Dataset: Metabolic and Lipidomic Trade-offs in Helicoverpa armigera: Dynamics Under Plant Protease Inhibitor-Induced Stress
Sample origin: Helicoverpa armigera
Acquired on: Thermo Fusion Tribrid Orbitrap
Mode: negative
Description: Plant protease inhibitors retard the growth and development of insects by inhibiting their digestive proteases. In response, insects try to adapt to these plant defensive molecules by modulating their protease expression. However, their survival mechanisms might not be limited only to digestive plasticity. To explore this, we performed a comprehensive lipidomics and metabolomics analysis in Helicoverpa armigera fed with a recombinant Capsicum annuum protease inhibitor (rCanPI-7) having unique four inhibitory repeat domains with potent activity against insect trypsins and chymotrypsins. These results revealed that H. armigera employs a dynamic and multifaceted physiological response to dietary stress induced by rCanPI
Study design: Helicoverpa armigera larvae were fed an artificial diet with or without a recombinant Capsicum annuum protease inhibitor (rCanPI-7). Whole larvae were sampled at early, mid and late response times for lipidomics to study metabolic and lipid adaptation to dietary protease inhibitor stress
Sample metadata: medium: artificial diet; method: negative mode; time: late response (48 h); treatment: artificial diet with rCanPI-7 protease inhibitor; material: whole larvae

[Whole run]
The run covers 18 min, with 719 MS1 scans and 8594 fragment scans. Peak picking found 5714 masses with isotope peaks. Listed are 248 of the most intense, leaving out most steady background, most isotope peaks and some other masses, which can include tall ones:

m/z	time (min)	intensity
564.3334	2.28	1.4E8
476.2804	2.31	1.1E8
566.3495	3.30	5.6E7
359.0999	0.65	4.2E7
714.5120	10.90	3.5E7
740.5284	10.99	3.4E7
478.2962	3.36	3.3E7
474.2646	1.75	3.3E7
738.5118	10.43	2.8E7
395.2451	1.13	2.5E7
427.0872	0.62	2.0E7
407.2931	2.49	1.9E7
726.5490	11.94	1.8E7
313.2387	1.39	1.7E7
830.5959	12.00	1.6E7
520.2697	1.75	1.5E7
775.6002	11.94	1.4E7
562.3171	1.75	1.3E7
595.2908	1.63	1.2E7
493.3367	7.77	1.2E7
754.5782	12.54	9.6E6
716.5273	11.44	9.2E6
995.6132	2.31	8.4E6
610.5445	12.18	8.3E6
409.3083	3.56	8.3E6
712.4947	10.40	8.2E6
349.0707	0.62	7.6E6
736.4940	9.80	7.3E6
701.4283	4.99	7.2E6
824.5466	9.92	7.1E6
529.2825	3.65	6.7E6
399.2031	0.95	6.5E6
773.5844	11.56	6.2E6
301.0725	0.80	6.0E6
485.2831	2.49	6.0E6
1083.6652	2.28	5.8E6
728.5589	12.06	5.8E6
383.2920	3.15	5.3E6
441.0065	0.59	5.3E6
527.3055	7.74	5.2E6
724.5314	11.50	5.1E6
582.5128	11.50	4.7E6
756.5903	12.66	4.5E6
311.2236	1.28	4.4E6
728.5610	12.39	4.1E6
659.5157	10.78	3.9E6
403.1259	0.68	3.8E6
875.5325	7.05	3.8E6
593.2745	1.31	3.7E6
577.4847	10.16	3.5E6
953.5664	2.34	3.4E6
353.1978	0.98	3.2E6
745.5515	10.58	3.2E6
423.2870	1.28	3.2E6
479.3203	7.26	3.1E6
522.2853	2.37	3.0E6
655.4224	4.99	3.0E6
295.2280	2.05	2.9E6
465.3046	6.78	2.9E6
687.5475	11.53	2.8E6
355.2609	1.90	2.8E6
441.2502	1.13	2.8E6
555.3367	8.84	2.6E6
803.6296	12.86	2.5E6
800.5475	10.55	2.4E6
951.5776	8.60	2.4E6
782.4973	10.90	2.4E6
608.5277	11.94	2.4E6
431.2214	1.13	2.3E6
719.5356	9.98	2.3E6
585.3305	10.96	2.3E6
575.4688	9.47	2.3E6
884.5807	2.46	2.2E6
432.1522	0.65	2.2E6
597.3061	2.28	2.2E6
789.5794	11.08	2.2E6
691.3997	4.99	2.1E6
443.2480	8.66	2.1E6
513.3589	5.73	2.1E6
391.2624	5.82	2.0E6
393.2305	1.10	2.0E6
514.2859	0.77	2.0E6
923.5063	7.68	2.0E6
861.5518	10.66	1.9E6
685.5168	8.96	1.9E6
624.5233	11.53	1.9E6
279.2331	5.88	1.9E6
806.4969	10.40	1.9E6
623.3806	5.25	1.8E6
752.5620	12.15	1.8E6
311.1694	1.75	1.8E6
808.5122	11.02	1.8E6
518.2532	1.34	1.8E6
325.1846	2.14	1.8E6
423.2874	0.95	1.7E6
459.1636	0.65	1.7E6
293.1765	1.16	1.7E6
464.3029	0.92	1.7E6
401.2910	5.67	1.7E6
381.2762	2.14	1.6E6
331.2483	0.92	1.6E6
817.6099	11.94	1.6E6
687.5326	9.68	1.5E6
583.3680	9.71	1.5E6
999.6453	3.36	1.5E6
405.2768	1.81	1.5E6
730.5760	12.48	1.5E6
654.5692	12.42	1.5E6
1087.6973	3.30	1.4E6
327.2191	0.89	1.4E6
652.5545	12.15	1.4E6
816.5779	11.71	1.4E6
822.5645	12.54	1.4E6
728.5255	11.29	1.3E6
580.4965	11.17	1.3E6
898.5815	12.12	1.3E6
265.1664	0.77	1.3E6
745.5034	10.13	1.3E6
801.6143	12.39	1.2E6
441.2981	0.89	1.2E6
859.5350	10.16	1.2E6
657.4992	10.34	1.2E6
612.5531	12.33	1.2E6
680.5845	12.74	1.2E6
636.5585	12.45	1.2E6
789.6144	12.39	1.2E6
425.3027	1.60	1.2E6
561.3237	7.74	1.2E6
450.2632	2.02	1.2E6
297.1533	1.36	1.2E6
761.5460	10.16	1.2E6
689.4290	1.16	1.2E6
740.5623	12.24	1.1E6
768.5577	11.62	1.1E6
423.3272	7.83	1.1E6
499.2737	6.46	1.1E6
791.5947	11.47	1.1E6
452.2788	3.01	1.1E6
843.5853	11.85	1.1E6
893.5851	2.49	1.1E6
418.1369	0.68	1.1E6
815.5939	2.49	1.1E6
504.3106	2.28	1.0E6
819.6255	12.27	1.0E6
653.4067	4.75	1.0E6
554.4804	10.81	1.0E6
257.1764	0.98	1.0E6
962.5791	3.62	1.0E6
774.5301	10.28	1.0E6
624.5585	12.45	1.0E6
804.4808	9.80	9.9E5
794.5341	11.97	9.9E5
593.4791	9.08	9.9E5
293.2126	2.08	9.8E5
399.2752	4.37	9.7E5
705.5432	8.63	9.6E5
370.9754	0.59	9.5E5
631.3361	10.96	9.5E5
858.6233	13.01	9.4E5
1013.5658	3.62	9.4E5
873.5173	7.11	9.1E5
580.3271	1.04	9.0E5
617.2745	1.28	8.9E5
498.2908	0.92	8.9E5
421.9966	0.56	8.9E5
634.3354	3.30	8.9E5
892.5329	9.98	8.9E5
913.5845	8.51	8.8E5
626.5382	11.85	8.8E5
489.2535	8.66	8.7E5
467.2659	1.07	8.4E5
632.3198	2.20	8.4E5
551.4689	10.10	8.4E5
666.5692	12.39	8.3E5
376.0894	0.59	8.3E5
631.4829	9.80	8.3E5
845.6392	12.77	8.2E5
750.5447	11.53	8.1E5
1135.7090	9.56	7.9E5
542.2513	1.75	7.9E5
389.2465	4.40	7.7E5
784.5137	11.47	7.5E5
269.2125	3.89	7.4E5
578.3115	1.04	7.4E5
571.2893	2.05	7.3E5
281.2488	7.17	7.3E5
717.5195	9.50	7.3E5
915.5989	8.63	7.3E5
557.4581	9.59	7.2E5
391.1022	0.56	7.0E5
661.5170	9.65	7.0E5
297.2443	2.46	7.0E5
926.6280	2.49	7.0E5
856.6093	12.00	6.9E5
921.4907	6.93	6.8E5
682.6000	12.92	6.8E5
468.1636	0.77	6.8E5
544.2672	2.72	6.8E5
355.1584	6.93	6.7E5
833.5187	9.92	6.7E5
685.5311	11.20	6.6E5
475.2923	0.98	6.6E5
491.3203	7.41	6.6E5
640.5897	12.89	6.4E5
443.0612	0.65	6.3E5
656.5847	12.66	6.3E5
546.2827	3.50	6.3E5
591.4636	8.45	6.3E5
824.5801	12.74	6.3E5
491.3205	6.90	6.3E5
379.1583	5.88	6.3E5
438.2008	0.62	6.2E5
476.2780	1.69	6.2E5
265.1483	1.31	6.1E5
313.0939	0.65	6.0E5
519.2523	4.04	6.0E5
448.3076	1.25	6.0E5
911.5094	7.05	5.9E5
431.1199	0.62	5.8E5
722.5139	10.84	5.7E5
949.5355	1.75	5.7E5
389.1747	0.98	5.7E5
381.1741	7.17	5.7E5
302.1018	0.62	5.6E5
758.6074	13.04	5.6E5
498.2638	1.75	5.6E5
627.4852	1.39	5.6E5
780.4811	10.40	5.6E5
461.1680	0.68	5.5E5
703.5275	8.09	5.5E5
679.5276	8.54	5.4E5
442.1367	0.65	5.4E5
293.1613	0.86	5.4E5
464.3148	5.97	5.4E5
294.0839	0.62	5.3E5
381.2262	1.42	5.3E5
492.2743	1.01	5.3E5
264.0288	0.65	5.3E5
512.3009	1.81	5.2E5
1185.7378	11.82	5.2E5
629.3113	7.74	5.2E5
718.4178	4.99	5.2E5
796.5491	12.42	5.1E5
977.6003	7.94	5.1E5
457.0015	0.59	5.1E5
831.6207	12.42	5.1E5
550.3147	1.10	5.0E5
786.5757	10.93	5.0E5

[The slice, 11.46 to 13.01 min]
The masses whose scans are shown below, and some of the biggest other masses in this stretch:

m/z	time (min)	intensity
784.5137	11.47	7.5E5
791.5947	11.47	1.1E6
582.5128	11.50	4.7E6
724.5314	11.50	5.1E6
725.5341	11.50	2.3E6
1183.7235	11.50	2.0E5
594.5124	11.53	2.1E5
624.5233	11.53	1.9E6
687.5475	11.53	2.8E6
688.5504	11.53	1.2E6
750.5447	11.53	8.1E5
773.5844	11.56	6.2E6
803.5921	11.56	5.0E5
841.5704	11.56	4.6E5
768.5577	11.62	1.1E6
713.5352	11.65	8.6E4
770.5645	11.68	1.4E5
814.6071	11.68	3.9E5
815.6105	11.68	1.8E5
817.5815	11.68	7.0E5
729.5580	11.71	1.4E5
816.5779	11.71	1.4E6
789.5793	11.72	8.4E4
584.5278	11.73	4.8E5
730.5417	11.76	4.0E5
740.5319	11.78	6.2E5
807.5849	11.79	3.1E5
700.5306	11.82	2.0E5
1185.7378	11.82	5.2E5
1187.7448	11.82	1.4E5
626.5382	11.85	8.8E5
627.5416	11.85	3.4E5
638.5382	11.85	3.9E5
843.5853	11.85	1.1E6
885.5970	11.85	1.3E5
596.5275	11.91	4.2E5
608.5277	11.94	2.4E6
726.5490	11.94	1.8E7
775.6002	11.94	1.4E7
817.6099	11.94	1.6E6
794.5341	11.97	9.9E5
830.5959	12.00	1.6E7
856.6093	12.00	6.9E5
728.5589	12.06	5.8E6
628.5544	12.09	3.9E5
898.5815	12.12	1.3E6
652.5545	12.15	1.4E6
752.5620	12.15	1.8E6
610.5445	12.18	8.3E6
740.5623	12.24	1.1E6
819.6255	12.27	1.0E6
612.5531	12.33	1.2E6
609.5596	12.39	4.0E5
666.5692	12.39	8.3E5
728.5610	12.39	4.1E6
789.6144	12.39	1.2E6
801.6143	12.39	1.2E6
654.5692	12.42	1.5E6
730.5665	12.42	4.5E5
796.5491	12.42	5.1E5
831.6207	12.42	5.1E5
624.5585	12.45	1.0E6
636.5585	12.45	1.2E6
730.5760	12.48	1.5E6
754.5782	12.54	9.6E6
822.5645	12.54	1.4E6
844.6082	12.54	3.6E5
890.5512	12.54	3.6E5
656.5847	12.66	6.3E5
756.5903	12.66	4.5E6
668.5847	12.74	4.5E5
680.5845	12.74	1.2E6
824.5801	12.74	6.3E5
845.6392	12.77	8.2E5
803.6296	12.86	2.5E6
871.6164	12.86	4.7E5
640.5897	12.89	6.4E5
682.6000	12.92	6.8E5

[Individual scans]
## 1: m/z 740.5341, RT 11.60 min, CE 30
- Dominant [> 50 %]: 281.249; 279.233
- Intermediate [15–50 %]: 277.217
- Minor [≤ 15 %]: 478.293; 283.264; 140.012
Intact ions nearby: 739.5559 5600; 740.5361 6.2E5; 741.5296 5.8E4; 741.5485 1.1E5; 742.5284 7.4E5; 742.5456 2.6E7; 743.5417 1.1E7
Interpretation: Tentative formulas, best first: C41H74NO10- 0.52. Assuming C41H74NO10-: assigned ions: 283.264 C18H35O2-, 281.249 C18H33O2-, 279.233 C18H31O2-, 277.217 C18H29O2-. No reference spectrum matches.

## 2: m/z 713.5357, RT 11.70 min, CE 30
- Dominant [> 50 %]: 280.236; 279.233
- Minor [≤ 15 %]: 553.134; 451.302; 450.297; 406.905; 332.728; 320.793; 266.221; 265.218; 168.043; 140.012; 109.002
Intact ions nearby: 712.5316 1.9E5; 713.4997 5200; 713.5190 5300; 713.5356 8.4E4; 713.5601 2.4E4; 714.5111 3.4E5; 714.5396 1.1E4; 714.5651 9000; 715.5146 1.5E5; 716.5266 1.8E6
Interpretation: Ion formula probably C40H75NO7P-.

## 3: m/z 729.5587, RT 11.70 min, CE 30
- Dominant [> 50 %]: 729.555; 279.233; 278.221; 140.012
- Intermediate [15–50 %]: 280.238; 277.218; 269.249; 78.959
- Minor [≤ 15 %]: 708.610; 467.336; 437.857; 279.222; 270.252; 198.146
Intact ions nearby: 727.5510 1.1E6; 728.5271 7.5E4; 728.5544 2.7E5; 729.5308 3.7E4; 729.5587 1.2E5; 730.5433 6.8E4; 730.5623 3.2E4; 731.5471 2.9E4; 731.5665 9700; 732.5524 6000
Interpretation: Ion formula probably C40H78N2O7P-. This ion alone may not settle the call. Confidence 0.63.
Peaks: 78.959: O3P- | 140.012: C2H7NO4P- | 269.249: C17H33O2- | 277.218: C18H29O2- | 279.233: C18H31O2- | 729.555: C40H78N2O7P- (precursor)

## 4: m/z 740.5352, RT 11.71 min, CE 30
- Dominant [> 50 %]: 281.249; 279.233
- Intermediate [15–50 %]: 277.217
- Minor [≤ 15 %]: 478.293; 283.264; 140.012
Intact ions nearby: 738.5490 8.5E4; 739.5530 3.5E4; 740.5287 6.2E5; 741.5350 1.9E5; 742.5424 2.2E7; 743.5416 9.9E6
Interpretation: Tentative formulas, best first: C41H74NO10- 0.53. Assuming C41H74NO10-: fragment formulas: 283.264 C18H35O2-, 281.249 C18H33O2-, 279.233 C18H31O2-, 277.217 C18H29O2-. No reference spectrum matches.

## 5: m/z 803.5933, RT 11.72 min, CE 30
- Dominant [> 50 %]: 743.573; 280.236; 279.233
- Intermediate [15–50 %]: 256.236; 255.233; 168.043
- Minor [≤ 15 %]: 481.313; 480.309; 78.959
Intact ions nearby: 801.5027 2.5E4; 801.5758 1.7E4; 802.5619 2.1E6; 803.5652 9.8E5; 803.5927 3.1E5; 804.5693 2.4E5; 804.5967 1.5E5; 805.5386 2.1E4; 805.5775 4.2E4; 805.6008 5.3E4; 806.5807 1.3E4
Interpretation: Ion formula probably C43H84N2O9P-. Confidence 0.61. The spectrum may be mixed.
Peaks: 168.043: C4H11NO4P- | 255.233: C16H31O2- | 279.233: C18H31O2- | 480.309: C23H47NO7P- | 743.573: C41H80N2O7P- (C2H4O2 lost)

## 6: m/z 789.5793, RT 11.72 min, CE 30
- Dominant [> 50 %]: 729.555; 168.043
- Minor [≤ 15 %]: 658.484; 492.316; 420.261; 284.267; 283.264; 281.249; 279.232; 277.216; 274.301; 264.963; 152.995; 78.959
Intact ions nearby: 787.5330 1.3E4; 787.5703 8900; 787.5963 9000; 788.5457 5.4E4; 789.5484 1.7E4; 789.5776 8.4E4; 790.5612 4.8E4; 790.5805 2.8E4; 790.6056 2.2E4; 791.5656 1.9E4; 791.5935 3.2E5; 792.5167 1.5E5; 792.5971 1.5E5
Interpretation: Ion formula probably C42H82N2O9P-. Confidence 0.83.
Peaks: 78.959: O3P- | 168.043: C4H11NO4P- | 277.216: C18H29O2- | 279.232: C18H31O2- | 281.249: C18H33O2- | 283.264: C18H35O2- | 729.555: C40H78N2O7P- (C2H4O2 lost)

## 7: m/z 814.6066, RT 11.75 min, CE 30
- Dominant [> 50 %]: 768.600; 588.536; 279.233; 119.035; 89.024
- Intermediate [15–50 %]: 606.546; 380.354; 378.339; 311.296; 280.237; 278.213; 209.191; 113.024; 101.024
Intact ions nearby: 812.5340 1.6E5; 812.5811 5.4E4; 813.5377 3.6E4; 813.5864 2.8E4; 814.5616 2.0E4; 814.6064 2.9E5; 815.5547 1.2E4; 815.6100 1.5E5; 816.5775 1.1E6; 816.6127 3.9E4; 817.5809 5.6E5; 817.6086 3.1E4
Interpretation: Ion formula probably C45H84NO11-. Confidence 0.83.
Peaks: 89.024: C3H5O3- | 101.024: C4H5O3- | 113.024: C5H5O3- | 119.035: C4H7O4- | 209.191: C14H25O- | 278.213: C17H28NO2- | 279.233: C18H31O2- | 311.296: C20H39O2- | 378.339: C24H44NO2- | 380.354: C24H46NO2- | 588.536: C38H70NO3- | 606.546: C38H72NO4- | 768.600: C44H82NO9- (CH2O2 lost)

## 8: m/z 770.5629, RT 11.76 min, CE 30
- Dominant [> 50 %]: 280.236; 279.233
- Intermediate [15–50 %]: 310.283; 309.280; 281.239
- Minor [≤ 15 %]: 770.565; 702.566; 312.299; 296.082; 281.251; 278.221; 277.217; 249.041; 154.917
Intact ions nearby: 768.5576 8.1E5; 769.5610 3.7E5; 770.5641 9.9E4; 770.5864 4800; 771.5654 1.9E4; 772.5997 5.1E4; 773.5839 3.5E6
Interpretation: Ion formula probably C43H79NO8P-. The selected precursor is its M+2 isotope peak.

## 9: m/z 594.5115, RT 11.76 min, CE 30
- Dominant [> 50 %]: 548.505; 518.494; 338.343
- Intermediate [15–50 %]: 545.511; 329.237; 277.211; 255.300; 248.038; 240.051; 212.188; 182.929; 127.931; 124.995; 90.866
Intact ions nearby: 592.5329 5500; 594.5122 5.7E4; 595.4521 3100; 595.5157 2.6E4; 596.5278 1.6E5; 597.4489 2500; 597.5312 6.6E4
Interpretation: Ion formula probably C36H68NO5-. Some main peaks are unassigned, so the spectrum may be mixed.

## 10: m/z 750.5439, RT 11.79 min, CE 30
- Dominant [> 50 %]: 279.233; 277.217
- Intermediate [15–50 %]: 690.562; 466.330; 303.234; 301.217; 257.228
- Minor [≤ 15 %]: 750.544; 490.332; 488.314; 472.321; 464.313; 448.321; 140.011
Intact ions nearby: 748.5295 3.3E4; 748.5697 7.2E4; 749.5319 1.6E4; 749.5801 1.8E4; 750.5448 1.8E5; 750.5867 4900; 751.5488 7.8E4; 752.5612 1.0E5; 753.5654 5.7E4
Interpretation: Probably PE O-38:5, C43H78NO7P, as [M-H]-. Confidence 0.88.
Peaks: 140.011: C2H7NO4P- | 257.228: C19H29- | 277.217: C18H29O2- | 279.233: C18H31O2- | 301.217: C20H29O2- | 303.234: C20H31O2- | 448.321: C23H47NO5P- | 464.313: C23H47NO6P- | 466.330: C23H49NO6P- | 472.321: C25H47NO5P- | 488.314: C25H47NO6P- | 490.332: C25H49NO6P- | 750.544: C43H77NO7P- (precursor)

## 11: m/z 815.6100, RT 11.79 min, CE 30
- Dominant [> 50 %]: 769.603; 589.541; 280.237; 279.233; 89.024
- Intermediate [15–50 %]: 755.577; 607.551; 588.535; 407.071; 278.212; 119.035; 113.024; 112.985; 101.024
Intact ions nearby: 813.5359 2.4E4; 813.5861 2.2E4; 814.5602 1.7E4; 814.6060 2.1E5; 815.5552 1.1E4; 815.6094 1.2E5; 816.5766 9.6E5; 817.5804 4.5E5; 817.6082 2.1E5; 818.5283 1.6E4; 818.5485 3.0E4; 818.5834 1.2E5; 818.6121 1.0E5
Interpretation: Ion formula C45H84NO11-; adduct and structure open. The selected precursor is its M+1 isotope peak. Confidence 0.98.

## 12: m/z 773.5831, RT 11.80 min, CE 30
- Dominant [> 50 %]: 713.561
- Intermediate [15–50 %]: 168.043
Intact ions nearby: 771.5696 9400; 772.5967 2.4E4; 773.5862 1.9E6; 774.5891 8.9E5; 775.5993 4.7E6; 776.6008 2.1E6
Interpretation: Ion C42H82N2O8P-, likely [M+HCOO]- of C41H81N2O6P; structure open. Confidence 0.96. Likely class: Sphingolipids.
Peaks: 168.043: C4H11NO4P- | 713.561: C40H78N2O6P- (C2H4O2 lost)

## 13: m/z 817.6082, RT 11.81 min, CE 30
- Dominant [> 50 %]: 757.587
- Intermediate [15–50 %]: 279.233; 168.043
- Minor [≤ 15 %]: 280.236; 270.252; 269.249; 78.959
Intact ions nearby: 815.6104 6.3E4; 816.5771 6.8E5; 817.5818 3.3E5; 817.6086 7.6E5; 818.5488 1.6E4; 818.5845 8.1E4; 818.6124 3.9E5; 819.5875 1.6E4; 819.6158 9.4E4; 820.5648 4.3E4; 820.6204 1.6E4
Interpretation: Probably SM 38:2;O3, C43H85N2O7P, as [M+HCOO]-. Confidence 0.80.
Peaks: 78.959: O3P- | 168.043: C4H11NO4P- | 269.249: C17H33O2- | 279.233: C18H31O2- | 757.587: C42H82N2O7P- (C2H4O2 lost)

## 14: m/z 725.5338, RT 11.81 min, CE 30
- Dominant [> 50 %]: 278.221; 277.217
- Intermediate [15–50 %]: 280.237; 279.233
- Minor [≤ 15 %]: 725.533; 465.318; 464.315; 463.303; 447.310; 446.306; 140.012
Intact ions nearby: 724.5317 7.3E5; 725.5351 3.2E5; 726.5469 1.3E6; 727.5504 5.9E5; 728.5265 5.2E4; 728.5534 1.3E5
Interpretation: Probably PE O-36:4, C41H76NO7P, as [M-H]-. The selected precursor is its M+1 isotope peak. Confidence 0.86.

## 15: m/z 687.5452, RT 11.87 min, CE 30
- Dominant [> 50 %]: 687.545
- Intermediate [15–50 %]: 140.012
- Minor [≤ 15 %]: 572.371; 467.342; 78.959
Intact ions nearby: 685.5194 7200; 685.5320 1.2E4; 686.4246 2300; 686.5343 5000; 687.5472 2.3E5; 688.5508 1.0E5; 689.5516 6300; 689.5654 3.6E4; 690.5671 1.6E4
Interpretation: Probably PE-Cer 36:1;O2, C38H77N2O6P, as [M-H]-. Confidence 0.75.
Peaks: 78.959: O3P- | 140.012: C2H7NO4P- | 687.545: C38H76N2O6P- (precursor)

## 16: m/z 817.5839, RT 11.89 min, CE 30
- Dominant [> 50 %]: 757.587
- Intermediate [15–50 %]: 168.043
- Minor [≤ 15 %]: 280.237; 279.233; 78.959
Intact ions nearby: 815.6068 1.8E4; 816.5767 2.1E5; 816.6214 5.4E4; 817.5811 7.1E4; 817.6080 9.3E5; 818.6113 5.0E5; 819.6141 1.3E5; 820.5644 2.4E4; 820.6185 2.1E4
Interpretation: Ion formula probably C44H83NO10P-. The selected precursor is its M+1 isotope peak. The spectrum may be mixed.

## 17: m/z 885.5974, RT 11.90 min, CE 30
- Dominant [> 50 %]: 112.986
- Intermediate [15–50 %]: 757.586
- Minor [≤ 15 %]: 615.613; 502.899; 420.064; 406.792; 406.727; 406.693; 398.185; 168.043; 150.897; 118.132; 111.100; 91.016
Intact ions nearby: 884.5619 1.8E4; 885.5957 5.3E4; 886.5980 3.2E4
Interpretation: Comes out with scan 13, and together they fit one molecule, C43H85N2O7P, as [M+HCOO]- there and [M+HCOO+HCOONa]- here. The ion is then C45H87N2NaO11P-.
Peaks: 112.986: C2H2NaO4-

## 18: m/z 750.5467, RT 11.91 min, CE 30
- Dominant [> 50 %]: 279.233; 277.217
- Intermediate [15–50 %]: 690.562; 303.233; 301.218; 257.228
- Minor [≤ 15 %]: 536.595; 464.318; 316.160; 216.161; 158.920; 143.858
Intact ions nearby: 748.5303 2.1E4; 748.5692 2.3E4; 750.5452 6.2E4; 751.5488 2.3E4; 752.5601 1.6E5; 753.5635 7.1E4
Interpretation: Comes out with scan 15, and together they fit one molecule, C38H77N2O6P, as [M-H]- there and [M+NO3]- here. From this scan alone: Probably PE O-38:5, C43H78NO7P, as [M-H]-. Confidence 0.86.
Peaks: 216.161: C11H22NO3- | 257.228: C19H29- | 277.217: C18H29O2- | 279.233: C18H31O2- | 301.218: C20H29O2- | 303.233: C20H31O2- | 464.318: C23H47NO6P-

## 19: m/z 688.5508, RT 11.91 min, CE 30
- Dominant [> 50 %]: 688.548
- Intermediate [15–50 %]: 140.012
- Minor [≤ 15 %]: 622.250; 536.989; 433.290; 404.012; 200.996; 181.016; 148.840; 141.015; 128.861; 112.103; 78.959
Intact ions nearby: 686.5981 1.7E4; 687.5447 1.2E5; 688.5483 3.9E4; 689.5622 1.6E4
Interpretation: Probably PE-Cer 36:1;O2, C38H77N2O6P, as [M-H]-. The selected precursor is its M+1 isotope peak. Confidence 0.83.

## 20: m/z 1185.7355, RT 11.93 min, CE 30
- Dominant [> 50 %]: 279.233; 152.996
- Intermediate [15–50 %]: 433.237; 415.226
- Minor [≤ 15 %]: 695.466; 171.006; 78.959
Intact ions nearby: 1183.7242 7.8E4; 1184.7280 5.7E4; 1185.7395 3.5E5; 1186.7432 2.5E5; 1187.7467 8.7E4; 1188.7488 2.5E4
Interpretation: Ion C63H111O16P2-, likely [M-H]- of C63H112O16P2; structure open. Confidence 0.74.
Chance of each structure for C63H112O16P2 [M-H]-: 0.43 CCCCCC=CCC=CCCCCCCCC(=O)OCC(O)COP(=O)(O)OCC(O)COP(=O)(O)OCC(COC(=O)CCCCCCCC=CCC=CCCCCC)OC(=O)CCCCCCCC=CCC=CCCCCC | 0.15 1,2,2'-trilinoleoyl-,1'-monolysocardiolipin, CCCCCC=CCC=CCCCCCCCC(=O)OCC(COP(=O)(O)OCC(O)COP(=O)(O)OCC(CO)OC(=O)CCCCCCCC=CCC=CCCCCC)OC(=O)CCCCCCCC=CCC=CCCCCC | 0.42 none of these
Peaks: 78.959: O3P- | 152.996: C3H6O5P- | 279.233: C18H31O2-

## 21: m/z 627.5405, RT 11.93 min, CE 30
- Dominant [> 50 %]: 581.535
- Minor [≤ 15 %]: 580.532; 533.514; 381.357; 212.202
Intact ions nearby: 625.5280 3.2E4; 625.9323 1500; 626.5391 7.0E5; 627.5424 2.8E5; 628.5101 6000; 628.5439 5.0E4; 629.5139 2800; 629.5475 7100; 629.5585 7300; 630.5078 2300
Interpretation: Ion formula C37H72NO6-; adduct and structure open. The selected precursor is its M+1 isotope peak.

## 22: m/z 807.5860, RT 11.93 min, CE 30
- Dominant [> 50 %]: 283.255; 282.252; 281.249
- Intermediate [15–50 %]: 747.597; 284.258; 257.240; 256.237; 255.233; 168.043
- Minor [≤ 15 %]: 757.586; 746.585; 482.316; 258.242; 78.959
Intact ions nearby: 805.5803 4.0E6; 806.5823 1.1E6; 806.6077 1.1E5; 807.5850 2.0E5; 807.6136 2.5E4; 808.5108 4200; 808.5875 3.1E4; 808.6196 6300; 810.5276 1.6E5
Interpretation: Ion formula probably C42H84N2O10P-. This ion alone may not settle the call. Confidence 0.75.
Peaks: 78.959: O3P- | 168.043: C4H11NO4P- | 255.233: C16H31O2- | 281.249: C18H33O2-

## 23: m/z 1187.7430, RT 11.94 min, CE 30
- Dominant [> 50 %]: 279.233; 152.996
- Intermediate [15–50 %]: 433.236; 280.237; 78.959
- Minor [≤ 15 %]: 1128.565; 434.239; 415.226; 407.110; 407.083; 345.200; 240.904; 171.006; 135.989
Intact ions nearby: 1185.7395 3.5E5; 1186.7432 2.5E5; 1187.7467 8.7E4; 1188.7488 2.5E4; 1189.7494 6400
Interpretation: Ion formula probably C63H111O16P2-. The selected precursor is its M+2 isotope peak. Confidence 0.72.

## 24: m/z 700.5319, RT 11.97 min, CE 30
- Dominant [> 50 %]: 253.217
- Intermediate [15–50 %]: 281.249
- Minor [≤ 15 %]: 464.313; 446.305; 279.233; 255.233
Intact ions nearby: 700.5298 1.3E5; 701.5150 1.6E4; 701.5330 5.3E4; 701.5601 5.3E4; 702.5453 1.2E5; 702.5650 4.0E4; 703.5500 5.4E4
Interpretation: Ion C39H75NO7P-, likely [M-H]- of C39H76NO7P; structure open. Confidence 0.97.
Peaks: 253.217: C16H29O2- | 255.233: C16H31O2- | 281.249: C18H33O2- | 446.305: C23H45NO5P- | 464.313: C23H47NO6P-

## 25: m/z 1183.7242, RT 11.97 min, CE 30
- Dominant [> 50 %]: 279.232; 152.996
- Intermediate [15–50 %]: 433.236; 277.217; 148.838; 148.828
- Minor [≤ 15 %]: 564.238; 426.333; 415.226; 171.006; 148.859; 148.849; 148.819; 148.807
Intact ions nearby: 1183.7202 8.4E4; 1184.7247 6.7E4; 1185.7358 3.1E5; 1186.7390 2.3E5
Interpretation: Ion formula probably C63H109O16P2-. Confidence 0.61.
Chance of each structure for C63H110O16P2 [M-H]-: 0.14 CCC=CCC=CCC=CCCCCCCCC(=O)OCC(O)COP(=O)(O)OCC(O)COP(=O)(O)OCC(COC(=O)CCCCCCCC=CCC=CCCCCC)OC(=O)CCCCCCCC=CCC=CCCCCC | 0.08 CCCCCC=CCC=CCC=CCCCCC(=O)OC(COC(=O)CCCCCCCC=CCC=CCCCCC)COP(=O)(O)OCC(O)COP(=O)(O)OCC(O)COC(=O)CCCCCCCC=CCC=CCCCCC | 0.05 CCC=CCC=CCC=CCCCCCCCC(=O)OC(COC(=O)CCCCCCCC=CCC=CCCCCC)COP(=O)(O)OCC(O)COP(=O)(O)OCC(O)COC(=O)CCCCCCCC=CCC=CCCCCC | 0.05 CCC=CCC=CCC=CCC=CCC=CCCCC(=O)OCC(O)COP(=O)(O)OCC(O)COP(=O)(O)OCC(COC(=O)CCCCCCCC=CCC=CCCCCC)OC(=O)CCCCCCCCCCCCCCC | 0.03 CCCCCC=CCC=CCC=CCCCCC(=O)OCC(COP(=O)(O)OCC(O)COP(=O)(O)OCC(O)COC(=O)CCCCCCCC=CCC=CCCCCC)OC(=O)CCCCCCCC=CCC=CCCCCC | 0.65 none of these
Peaks: 152.996: C3H6O5P- | 171.006: C3H8O6P- | 277.217: C18H29O2- | 279.232: C18H31O2-

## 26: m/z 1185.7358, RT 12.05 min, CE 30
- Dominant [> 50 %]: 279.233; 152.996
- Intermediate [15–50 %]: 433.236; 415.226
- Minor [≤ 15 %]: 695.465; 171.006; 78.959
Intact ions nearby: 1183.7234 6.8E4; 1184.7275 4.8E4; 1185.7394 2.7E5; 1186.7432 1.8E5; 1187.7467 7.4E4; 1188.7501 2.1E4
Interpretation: Ion C63H111O16P2-, likely [M-H]- of C63H112O16P2; structure open. Confidence 0.74.
Chance of each structure for C63H112O16P2 [M-H]-: 0.43 CCCCCC=CCC=CCCCCCCCC(=O)OCC(O)COP(=O)(O)OCC(O)COP(=O)(O)OCC(COC(=O)CCCCCCCC=CCC=CCCCCC)OC(=O)CCCCCCCC=CCC=CCCCCC | 0.15 1,2,2'-trilinoleoyl-,1'-monolysocardiolipin, CCCCCC=CCC=CCCCCCCCC(=O)OCC(COP(=O)(O)OCC(O)COP(=O)(O)OCC(CO)OC(=O)CCCCCCCC=CCC=CCCCCC)OC(=O)CCCCCCCC=CCC=CCCCCC | 0.42 none of these
Peaks: 78.959: O3P- | 152.996: C3H6O5P- | 171.006: C3H8O6P- | 279.233: C18H31O2-

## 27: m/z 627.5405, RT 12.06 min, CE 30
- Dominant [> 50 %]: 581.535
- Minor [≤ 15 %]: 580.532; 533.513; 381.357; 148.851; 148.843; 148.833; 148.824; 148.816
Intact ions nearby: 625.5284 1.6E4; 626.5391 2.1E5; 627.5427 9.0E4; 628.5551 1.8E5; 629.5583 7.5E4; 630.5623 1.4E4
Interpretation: Ion formula C37H72NO6-; adduct and structure open. The selected precursor is its M+1 isotope peak.

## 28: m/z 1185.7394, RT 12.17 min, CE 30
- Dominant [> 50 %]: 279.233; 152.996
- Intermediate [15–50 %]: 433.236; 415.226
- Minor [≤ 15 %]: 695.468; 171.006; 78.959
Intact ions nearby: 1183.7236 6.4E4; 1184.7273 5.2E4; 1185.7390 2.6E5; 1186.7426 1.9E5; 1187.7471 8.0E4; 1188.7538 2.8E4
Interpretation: Ion C63H111O16P2-, likely [M-H]- of C63H112O16P2; structure open. Confidence 0.74. Likely class: Glycerophospholipids.
Chance of each structure for C63H112O16P2 [M-H]-: 0.43 CCCCCC=CCC=CCCCCCCCC(=O)OCC(O)COP(=O)(O)OCC(O)COP(=O)(O)OCC(COC(=O)CCCCCCCC=CCC=CCCCCC)OC(=O)CCCCCCCC=CCC=CCCCCC | 0.15 1,2,2'-trilinoleoyl-,1'-monolysocardiolipin, CCCCCC=CCC=CCCCCCCCC(=O)OCC(COP(=O)(O)OCC(O)COP(=O)(O)OCC(CO)OC(=O)CCCCCCCC=CCC=CCCCCC)OC(=O)CCCCCCCC=CCC=CCCCCC | 0.42 none of these
Peaks: 78.959: O3P- | 152.996: C3H6O5P- | 171.006: C3H8O6P- | 279.233: C18H31O2-

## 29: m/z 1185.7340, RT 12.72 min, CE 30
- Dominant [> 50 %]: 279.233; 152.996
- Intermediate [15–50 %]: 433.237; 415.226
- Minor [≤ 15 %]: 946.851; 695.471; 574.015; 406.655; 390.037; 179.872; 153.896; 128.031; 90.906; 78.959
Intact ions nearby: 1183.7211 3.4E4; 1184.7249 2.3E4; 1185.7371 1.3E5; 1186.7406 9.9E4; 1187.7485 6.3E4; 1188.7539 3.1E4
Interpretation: Ion C63H111O16P2-, likely [M-H]- of C63H112O16P2; structure open. Confidence 0.73. Likely class: Glycerophospholipids.
Chance of each structure for C63H112O16P2 [M-H]-: 0.43 CCCCCC=CCC=CCCCCCCCC(=O)OCC(O)COP(=O)(O)OCC(O)COP(=O)(O)OCC(COC(=O)CCCCCCCC=CCC=CCCCCC)OC(=O)CCCCCCCC=CCC=CCCCCC | 0.15 1,2,2'-trilinoleoyl-,1'-monolysocardiolipin, CCCCCC=CCC=CCCCCCCCC(=O)OCC(COP(=O)(O)OCC(O)COP(=O)(O)OCC(CO)OC(=O)CCCCCCCC=CCC=CCCCCC)OC(=O)CCCCCCCC=CCC=CCCCCC | 0.42 none of these
Peaks: 78.959: O3P- | 152.996: C3H6O5P- | 279.233: C18H31O2-

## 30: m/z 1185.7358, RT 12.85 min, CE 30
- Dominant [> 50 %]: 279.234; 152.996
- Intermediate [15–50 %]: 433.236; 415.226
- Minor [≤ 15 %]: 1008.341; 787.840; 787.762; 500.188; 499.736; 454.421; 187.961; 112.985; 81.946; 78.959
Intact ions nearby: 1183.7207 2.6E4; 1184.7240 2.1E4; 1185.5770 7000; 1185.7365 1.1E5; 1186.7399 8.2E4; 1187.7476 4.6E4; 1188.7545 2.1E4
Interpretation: Ion C63H111O16P2-, likely [M-H]- of C63H112O16P2; structure open. Confidence 0.71.
Peaks: 78.959: O3P- | 152.996: C3H6O5P- | 279.234: C18H31O2-

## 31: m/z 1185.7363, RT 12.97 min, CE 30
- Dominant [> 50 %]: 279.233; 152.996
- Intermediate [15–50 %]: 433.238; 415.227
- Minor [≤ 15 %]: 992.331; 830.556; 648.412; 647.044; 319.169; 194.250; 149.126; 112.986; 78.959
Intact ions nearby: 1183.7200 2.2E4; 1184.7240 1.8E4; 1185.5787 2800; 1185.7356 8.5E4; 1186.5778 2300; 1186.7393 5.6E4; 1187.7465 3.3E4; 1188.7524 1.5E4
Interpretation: Ion C63H111O16P2-, likely [M-H]- of C63H112O16P2; structure open. Confidence 0.72.
Peaks: 78.959: O3P- | 152.996: C3H6O5P- | 279.233: C18H31O2-

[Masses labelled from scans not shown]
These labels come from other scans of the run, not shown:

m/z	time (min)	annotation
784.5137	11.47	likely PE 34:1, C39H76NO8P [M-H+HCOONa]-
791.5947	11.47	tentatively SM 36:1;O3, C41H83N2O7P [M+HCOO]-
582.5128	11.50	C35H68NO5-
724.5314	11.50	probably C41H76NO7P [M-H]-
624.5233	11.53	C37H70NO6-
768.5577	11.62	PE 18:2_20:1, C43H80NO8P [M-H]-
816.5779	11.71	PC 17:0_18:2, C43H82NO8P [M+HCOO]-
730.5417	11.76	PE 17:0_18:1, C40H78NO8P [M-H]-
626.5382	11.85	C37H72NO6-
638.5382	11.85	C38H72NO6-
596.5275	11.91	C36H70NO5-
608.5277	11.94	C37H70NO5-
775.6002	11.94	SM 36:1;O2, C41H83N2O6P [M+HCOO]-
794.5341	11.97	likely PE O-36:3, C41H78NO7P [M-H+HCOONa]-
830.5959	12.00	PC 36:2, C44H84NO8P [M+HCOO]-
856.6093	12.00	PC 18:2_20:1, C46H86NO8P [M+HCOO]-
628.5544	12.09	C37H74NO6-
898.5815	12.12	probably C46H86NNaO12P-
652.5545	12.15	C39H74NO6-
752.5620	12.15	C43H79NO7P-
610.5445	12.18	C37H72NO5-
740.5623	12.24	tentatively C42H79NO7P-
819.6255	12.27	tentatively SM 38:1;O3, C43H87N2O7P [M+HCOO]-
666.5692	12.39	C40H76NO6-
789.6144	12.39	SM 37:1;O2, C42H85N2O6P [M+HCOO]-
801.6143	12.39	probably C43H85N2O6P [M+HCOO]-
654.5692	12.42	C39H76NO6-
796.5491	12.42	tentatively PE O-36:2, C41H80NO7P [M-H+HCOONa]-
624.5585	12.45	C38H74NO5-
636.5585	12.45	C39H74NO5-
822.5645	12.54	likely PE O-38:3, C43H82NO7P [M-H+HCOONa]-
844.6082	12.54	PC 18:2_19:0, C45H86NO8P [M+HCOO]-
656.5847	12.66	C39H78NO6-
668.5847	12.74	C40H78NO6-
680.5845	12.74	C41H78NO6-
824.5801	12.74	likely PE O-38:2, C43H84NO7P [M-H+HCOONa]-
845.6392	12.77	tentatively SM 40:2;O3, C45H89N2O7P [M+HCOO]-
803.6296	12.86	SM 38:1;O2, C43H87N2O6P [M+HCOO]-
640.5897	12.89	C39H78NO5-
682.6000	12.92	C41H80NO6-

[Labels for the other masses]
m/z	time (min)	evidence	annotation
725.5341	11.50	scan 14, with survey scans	probably an isotope peak of 724.5314
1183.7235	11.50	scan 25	tentatively C63H109O16P2-
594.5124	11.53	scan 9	tentatively C36H68NO5- (the spectrum may be mixed)
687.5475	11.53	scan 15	likely PE-Cer 36:1;O2, C38H77N2O6P [M-H]-
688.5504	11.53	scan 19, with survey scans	probably an isotope peak of 687.5475
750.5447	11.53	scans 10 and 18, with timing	likely PE O-38:5, C43H78NO7P [M-H]-, though it may just be [M+NO3]- of the molecule that gives 687.5475 (likely PE-Cer 36:1;O2)
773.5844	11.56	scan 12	probably C41H81N2O6P [M+HCOO]-
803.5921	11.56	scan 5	tentatively C43H84N2O9P- (the spectrum may be mixed)
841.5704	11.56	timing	probably [M+HCOO+HCOONa]- of the molecule that gives 773.5844 (C41H81N2O6P)
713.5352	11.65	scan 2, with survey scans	probably an isotope peak of 712.5314
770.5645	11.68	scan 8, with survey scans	probably an isotope peak of 768.5577
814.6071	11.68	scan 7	tentatively C45H84NO11-
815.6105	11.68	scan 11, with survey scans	probably an isotope peak of 814.6071
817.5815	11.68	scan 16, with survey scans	probably an isotope peak of 816.5779
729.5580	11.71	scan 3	tentatively C40H78N2O7P-
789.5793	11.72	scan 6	tentatively C42H82N2O9P-
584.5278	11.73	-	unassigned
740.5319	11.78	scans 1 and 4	unassigned
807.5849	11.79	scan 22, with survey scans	probably an isotope peak of 804.5788, and not the ion that its scan alone suggests
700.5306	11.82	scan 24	probably C39H76NO7P [M-H]-
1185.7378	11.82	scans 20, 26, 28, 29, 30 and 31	probably C63H112O16P2 [M-H]-
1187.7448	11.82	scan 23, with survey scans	probably an isotope peak of 1185.7378
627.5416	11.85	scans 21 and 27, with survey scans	probably an isotope peak of 626.5382
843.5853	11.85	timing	probably [M+HCOO+HCOONa]- of the molecule that gives 775.6002 (SM 36:1;O2)
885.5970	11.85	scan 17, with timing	probably [M+HCOO+HCOONa]- of the molecule that gives 817.6099 (likely SM 38:2;O3)
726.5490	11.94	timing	probably [M-H]- of the molecule that gives 794.5341 (likely PE O-36:3)
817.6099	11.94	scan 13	likely SM 38:2;O3, C43H85N2O7P [M+HCOO]-
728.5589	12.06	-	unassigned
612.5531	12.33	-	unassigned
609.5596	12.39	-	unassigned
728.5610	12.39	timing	probably [M-H]- of the molecule that gives 796.5491 (tentatively PE O-36:2)
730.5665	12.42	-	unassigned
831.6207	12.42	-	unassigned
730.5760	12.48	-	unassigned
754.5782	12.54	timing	probably [M-H]- of the molecule that gives 822.5645 (likely PE O-38:3)
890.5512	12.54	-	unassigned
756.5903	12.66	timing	probably [M-H]- of the molecule that gives 824.5801 (likely PE O-38:2)
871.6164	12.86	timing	probably [M+HCOO+HCOONa]- of the molecule that gives 803.6296 (SM 38:1;O2)

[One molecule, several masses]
- At 11.56 min, 2 masses probably come from one molecule, C41H81N2O6P: 773.5844 [M+HCOO]- and 841.5704 [M+HCOO+HCOONa]-.
- At 11.94 min, 2 masses probably come from one molecule, likely SM 38:2;O3 (C43H85N2O7P): 817.6099 [M+HCOO]- and 885.5970 [M+HCOO+HCOONa]-.
- At 11.94 min, 2 masses probably come from one molecule, SM 36:1;O2 (C41H83N2O6P): 775.6002 [M+HCOO]- and 843.5853 [M+HCOO+HCOONa]-.
- At 11.97 min, 2 masses probably come from one molecule, likely PE O-36:3 (C41H78NO7P): 794.5341 [M-H+HCOONa]- and 726.5490 [M-H]-.
- At 12.42 min, 2 masses probably come from one molecule, tentatively PE O-36:2 (C41H80NO7P): 796.5491 [M-H+HCOONa]- and 728.5610 [M-H]-.
- At 12.54 min, 2 masses probably come from one molecule, likely PE O-38:3 (C43H82NO7P): 822.5645 [M-H+HCOONa]- and 754.5782 [M-H]-.
- At 12.74 min, 2 masses probably come from one molecule, likely PE O-38:2 (C43H84NO7P): 824.5801 [M-H+HCOONa]- and 756.5903 [M-H]-.
- At 12.86 min, 2 masses probably come from one molecule, SM 38:1;O2 (C43H87N2O6P): 803.6296 [M+HCOO]- and 871.6164 [M+HCOO+HCOONa]-.